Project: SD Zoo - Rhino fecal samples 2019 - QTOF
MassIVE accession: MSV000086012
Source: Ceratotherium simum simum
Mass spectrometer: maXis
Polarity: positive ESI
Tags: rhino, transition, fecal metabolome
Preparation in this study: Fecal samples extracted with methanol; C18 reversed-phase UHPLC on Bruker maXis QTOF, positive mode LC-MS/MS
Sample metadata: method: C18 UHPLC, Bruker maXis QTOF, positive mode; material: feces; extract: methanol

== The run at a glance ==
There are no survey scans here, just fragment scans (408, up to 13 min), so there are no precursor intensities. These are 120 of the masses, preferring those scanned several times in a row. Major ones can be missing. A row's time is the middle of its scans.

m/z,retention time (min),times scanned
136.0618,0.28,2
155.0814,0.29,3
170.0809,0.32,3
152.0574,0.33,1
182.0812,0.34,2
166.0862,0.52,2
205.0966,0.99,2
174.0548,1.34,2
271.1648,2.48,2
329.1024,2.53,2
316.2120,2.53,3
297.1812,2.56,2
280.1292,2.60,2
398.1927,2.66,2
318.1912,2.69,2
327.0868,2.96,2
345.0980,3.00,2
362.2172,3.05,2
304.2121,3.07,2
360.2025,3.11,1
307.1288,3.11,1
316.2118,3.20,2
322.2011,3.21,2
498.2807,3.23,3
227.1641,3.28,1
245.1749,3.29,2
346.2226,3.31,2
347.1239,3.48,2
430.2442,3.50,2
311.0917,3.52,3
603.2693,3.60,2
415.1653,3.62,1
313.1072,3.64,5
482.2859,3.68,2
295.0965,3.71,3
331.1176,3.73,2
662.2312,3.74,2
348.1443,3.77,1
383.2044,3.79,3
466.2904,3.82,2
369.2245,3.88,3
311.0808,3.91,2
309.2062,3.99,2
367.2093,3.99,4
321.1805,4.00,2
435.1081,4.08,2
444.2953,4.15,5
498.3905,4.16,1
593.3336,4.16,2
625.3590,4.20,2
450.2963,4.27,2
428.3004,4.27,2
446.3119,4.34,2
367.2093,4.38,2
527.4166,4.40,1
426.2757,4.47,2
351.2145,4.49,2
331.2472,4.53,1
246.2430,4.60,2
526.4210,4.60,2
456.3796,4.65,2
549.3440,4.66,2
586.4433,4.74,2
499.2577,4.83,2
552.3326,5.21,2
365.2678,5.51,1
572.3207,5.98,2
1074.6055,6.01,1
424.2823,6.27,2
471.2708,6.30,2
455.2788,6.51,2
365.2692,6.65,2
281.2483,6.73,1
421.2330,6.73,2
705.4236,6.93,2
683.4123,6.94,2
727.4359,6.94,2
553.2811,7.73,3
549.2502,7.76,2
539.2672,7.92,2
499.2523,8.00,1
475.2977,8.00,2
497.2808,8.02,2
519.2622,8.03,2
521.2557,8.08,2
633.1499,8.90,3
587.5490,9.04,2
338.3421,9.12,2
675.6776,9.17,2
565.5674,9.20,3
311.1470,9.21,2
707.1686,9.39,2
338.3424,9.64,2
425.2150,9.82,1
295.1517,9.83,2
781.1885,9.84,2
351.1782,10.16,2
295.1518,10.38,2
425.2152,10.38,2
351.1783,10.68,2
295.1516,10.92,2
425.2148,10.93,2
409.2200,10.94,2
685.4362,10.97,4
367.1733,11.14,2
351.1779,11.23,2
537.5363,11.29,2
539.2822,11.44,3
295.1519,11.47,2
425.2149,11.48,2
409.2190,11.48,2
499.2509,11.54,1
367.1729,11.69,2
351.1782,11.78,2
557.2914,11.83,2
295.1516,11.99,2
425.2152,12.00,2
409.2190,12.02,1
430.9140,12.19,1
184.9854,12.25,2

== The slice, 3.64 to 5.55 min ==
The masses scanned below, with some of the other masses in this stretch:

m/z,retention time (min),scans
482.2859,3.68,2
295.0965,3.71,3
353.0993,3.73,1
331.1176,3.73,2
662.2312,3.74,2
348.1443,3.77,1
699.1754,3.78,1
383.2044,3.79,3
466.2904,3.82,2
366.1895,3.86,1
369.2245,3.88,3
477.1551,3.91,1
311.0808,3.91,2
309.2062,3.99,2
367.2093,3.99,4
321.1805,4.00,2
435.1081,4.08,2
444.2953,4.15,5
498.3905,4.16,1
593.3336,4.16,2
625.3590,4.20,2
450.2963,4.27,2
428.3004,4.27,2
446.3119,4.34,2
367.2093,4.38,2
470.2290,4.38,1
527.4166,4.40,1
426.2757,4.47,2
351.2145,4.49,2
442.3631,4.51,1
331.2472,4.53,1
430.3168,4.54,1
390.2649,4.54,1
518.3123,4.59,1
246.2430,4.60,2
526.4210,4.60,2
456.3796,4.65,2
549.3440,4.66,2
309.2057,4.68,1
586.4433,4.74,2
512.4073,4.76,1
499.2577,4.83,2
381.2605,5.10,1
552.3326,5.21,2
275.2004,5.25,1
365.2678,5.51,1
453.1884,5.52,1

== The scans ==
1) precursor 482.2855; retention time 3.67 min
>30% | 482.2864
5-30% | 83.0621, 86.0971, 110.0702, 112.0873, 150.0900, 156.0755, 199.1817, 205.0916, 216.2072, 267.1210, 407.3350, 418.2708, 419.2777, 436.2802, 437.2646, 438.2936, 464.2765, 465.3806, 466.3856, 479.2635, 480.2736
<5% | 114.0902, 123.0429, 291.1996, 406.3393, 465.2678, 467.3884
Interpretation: Tentative composition C24H40N3O7+. A better scan would help confirm this.
Peak assignments:
  86.0971 = C5H12N+
  110.0702 = C5H8N3+
  112.0873 = C5H10N3+
  123.0429 = C5H5N3O+•
  199.1817 = C11H23N2O+
  216.2072 = C11H26N3O+
  291.1996 = C21H25N+•
  418.2708 = C23H36N3O4+ (loss of CH2O2 + H2O)
  436.2802 = C23H38N3O5+ (loss of CH2O2)
  437.2646 = C23H37N2O6+ (loss of CH3NO)
  438.2936 = C23H40N3O5+ (loss of CO2)
  464.2765 = C24H38N3O6+ (loss of H2O)
  482.2864 = C24H40N3O7+ precursor

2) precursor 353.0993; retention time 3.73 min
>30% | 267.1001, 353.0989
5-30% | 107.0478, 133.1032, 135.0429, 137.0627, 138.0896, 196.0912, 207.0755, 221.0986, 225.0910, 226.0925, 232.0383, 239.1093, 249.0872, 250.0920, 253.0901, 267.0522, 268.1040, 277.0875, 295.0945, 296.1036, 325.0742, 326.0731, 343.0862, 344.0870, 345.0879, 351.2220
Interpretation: Tentative composition C18H18NaO6+. A better scan would help confirm this.

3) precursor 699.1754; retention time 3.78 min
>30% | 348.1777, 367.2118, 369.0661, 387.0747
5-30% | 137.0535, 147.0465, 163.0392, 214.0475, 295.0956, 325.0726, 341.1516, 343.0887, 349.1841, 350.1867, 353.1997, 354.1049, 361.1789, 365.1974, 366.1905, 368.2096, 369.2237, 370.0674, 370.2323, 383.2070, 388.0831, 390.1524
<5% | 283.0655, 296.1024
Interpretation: Formula candidates: C30H35O19+ 0.70. The first would be C30H34O19 as [M+H]+. Assuming C30H35O19+: fragments: 387.0747 C12H19O14+, 369.0661 C12H17O13+, 365.1974 C20H29O6+, 361.1789 C24H25O3+, 343.0887 C11H19O12+, 341.1516 C24H21O2+, 325.0726 C18H13O6+, 295.0956 C18H15O4+, 283.0655 C9H15O10+, 163.0392 C9H7O3+. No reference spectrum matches.

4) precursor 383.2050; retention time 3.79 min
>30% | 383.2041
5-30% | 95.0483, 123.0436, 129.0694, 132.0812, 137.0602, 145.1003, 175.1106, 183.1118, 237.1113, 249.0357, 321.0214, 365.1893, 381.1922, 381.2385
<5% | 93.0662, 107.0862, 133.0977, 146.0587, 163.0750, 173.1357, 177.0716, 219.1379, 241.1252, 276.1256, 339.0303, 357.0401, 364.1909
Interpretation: Tentative composition C24H31O2S+. A better scan would help confirm this.

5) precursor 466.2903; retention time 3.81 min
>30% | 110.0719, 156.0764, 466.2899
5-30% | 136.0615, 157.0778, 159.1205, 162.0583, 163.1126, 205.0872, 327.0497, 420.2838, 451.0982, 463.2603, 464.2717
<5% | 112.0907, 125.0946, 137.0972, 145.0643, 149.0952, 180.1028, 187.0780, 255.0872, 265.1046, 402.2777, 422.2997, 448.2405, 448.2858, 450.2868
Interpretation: Tentative composition C24H40N3O6+.
Peak assignments:
  110.0719 = C5H8N3+
  136.0615 = C4H10NO4+
  145.0643 = C10H9O+
  149.0952 = C10H13O+
  156.0764 = C6H10N3O2+
  163.1126 = C11H15O+
  205.0872 = C12H13O3+
  402.2777 = C23H36N3O3+ (loss of CH2O2 + H2O)
  420.2838 = C23H38N3O4+ (loss of CH2O2)
  422.2997 = C23H40N3O4+ (loss of CO2)
  466.2899 = C24H40N3O6+ precursor

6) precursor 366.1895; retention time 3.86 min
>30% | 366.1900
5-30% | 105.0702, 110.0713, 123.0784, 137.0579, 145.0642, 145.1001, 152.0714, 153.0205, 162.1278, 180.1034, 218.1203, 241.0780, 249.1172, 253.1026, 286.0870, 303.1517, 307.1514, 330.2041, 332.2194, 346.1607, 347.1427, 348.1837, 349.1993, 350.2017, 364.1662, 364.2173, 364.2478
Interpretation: Tentative composition C17H29NNaO6+. This ion alone may not settle the call.

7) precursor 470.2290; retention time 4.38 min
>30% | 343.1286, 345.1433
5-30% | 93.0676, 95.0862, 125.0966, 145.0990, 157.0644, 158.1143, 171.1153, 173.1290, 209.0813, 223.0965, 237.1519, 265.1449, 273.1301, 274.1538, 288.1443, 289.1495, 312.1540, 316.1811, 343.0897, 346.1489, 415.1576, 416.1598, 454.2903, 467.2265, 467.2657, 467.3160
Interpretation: Low-mass fragments fit 125.0966 C8H13O+, 95.0862 C7H11+. No formula scored well. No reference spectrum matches.

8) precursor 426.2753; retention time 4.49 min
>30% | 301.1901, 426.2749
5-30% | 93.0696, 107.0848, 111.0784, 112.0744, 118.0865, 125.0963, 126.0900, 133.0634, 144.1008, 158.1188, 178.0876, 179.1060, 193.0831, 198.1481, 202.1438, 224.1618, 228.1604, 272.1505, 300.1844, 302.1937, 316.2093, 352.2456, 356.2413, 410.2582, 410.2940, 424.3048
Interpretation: Low-mass fragments fit 118.0865 C5H12NO2+, 107.0848 C8H11+, 93.0696 C7H9+. No formula scored well. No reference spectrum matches.

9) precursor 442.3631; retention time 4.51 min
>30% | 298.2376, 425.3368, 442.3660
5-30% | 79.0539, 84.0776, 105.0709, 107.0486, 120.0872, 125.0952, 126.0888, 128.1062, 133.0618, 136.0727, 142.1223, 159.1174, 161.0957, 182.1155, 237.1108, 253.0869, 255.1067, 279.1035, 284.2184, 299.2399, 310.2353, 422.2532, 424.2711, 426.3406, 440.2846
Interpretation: Ion C24H48N3O4+, likely [M+H]+ of C24H47N3O4; structure open. A better scan would help confirm this.
Peak assignments:
  79.0539 = C6H7+
  105.0709 = C8H9+
  107.0486 = C7H7O+
  125.0952 = C8H13O+
  128.1062 = C7H14NO+
  133.0618 = C4H9N2O3+
  142.1223 = C8H16NO+
  159.1174 = C12H15+
  161.0957 = C11H13O+
  298.2376 = C17H32NO3+ (loss of C7H16N2O)
  425.3368 = C24H45N2O4+ (loss of NH3)
  442.3660 = C24H48N3O4+ precursor

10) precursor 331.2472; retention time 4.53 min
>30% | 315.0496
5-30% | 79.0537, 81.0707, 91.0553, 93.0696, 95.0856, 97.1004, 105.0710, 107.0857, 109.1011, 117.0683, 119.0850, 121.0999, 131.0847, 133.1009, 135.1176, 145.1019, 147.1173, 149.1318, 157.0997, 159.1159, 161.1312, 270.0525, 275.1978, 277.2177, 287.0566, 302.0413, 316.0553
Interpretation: Tentative composition C18H35O5+.
Peak assignments:
  79.0537 = C6H7+
  81.0707 = C6H9+
  91.0553 = C7H7+
  93.0696 = C7H9+
  95.0856 = C7H11+
  97.1004 = C7H13+
  107.0857 = C8H11+
  109.1011 = C8H13+
  119.0850 = C9H11+
  131.0847 = C10H11+
  133.1009 = C10H13+
  135.1176 = C10H15+
  145.1019 = C11H13+
  147.1173 = C11H15+
  149.1318 = C11H17+
  159.1159 = C12H15+
  277.2177 = C18H29O2+ (loss of 3 H2O)

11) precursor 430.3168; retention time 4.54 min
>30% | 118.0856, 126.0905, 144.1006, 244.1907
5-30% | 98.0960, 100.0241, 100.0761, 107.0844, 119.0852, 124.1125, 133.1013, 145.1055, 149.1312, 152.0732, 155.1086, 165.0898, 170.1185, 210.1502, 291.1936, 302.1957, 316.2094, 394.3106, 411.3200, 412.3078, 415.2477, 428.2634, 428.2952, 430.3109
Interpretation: Tentative composition C23H44NO6+.
Peak assignments:
  98.0960 = C6H12N+
  100.0761 = C5H10NO+
  118.0856 = C5H12NO2+
  119.0852 = C9H11+
  124.1125 = C8H14N+
  126.0905 = C7H12NO+
  133.1013 = C10H13+
  170.1185 = C9H16NO2+
  210.1502 = C12H20NO2+
  244.1907 = C13H26NO3+ (loss of C10H18O3)
  302.1957 = C15H28NO5+ (loss of C8H16O)
  412.3078 = C23H42NO5+ (loss of H2O)

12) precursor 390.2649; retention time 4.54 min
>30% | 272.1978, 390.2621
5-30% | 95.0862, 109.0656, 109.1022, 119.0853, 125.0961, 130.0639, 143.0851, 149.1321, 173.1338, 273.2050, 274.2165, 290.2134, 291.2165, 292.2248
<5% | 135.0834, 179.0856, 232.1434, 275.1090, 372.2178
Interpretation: Tentative composition C23H36NO4+.
Peak assignments:
  95.0862 = C7H11+
  109.0656 = C7H9O+
  109.1022 = C8H13+
  119.0853 = C9H11+
  125.0961 = C8H13O+
  143.0851 = C11H11+
  149.1321 = C11H17+
  179.0856 = C14H11+
  273.2050 = C15H29O4+ (loss of C8H7N)
  274.2165 = C18H28NO+ (loss of C5H8O3)
  290.2134 = C18H28NO2+ (loss of C5H8O2)
  390.2621 = C23H36NO4+ precursor

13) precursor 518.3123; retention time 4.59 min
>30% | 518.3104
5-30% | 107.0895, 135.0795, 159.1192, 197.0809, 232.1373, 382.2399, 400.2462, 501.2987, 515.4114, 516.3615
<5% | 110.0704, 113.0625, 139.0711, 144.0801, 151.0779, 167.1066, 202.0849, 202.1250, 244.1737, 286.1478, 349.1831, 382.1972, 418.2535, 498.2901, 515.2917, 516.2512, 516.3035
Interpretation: Low-mass fragments fit 144.0801 C10H10N+. No formula scored well. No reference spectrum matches.

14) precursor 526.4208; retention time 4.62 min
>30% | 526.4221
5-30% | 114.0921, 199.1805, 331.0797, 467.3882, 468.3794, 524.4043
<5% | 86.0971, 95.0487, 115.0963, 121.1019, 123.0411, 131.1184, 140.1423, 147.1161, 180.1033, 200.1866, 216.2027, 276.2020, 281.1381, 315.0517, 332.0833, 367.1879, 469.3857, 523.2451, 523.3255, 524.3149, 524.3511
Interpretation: Low-mass fragments fit 147.1161 C11H15+, 140.1423 C9H18N+, 131.1184 C6H15N2O+, 121.1019 C9H13+, 114.0921 C6H12NO+, 86.0971 C5H12N+. Possible markers: 86.0971 (leucine or isoleucine immonium). No formula scored well. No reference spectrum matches.

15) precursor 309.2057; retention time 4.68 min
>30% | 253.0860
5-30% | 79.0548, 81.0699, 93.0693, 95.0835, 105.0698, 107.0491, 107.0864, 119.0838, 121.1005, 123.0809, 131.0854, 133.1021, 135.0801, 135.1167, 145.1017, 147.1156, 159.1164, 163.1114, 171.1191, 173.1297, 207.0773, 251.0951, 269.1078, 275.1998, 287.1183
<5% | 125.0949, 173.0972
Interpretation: Ion formula C18H29O4+; adduct and structure open. A better scan would help confirm this. Much of the strong signal is not assigned to this ion.

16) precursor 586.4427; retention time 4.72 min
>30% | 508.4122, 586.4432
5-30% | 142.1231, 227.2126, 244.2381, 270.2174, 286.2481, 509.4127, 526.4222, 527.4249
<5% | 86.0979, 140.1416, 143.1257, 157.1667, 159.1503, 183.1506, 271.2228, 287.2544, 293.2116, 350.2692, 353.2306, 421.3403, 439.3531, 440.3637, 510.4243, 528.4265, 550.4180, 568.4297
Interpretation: Neutral losses: C2H4O2 to 526.4222. Formula candidates: C31H60N3O7+ 0.64. The first would be C31H59N3O7 as [M+H]+. Assuming C31H60N3O7+: peaks explained: 568.4297 C31H58N3O6+, 550.4180 C31H56N3O5+, 526.4222 C29H56N3O5+, 510.4243 C29H56N3O4+, 508.4122 C29H54N3O4+, 440.3637 C28H46N3O+, 439.3531 C25H47N2O4+, 350.2692 C21H36NO3+, 286.2481 C15H32N3O2+, 270.2174 C14H28N3O2+, 244.2381 C13H30N3O+, 227.2126 C13H27N2O+, 142.1231 C8H16NO+. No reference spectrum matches.

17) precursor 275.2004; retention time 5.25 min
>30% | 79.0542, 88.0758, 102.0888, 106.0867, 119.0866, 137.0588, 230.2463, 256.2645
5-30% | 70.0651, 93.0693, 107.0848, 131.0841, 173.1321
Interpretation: Low-mass fragments fit 173.1321 C13H17+, 107.0848 C8H11+, 93.0693 C7H9+, 79.0542 C6H7+, 70.0651 C4H8N+. Possible markers: 70.0651 (proline immonium). No formula scored well. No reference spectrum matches.

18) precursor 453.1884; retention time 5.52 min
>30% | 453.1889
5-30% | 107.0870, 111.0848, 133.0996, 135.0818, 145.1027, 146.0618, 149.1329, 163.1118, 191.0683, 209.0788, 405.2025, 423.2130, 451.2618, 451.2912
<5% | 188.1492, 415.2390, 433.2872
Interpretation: Tentative composition C24H30NaO7+. This ion alone may not settle the call.

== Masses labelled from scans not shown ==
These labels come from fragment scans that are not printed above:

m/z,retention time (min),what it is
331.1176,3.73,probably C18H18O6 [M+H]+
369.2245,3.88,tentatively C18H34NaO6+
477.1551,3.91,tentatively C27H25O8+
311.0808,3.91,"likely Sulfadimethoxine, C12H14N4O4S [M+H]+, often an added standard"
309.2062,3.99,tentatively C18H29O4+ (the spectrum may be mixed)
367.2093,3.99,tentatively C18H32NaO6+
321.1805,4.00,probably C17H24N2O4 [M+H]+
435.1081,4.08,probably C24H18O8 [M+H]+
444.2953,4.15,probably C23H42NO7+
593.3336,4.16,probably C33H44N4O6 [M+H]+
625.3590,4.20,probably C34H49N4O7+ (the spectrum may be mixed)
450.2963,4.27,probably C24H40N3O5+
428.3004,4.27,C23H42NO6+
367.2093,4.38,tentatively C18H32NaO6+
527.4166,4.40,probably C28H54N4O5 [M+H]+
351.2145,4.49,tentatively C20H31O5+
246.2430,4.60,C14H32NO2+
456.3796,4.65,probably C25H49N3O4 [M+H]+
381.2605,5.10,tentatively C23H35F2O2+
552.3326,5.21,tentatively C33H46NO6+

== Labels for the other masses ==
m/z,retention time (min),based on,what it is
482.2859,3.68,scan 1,tentatively C24H40N3O7+
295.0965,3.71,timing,probably [M+H-2H2O]+ of the molecule that gives 331.1176 (C18H18O6)
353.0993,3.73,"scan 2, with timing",probably [M+Na]+ of the molecule that gives 331.1176 (C18H18O6)
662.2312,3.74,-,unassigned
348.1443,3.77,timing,probably [M+NH4]+ of the molecule that gives 331.1176 (C18H18O6)
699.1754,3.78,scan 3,unassigned
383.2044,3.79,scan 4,tentatively C24H31O2S+
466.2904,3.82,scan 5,tentatively C24H40N3O6+
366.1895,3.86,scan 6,tentatively C17H29NNaO6+
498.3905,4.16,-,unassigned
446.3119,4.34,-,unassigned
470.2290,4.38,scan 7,unassigned
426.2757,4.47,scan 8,unassigned
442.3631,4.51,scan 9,probably C24H47N3O4 [M+H]+
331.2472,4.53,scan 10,tentatively C18H35O5+
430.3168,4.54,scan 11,tentatively C23H44NO6+
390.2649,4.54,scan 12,tentatively C23H36NO4+
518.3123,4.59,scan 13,unassigned
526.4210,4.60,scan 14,unassigned
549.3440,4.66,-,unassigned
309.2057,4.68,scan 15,probably C18H29O4+ (the spectrum may be mixed)
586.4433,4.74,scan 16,unassigned
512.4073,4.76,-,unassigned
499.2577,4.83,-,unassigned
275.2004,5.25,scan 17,unassigned
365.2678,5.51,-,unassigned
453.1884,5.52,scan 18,tentatively C24H30NaO7+

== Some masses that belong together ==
- At 3.73 min, 4 masses probably come from one molecule, C18H18O6: 331.1176 [M+H]+, 353.0993 [M+Na]+, 348.1443 [M+NH4]+ and 295.0965 [M+H-2H2O]+.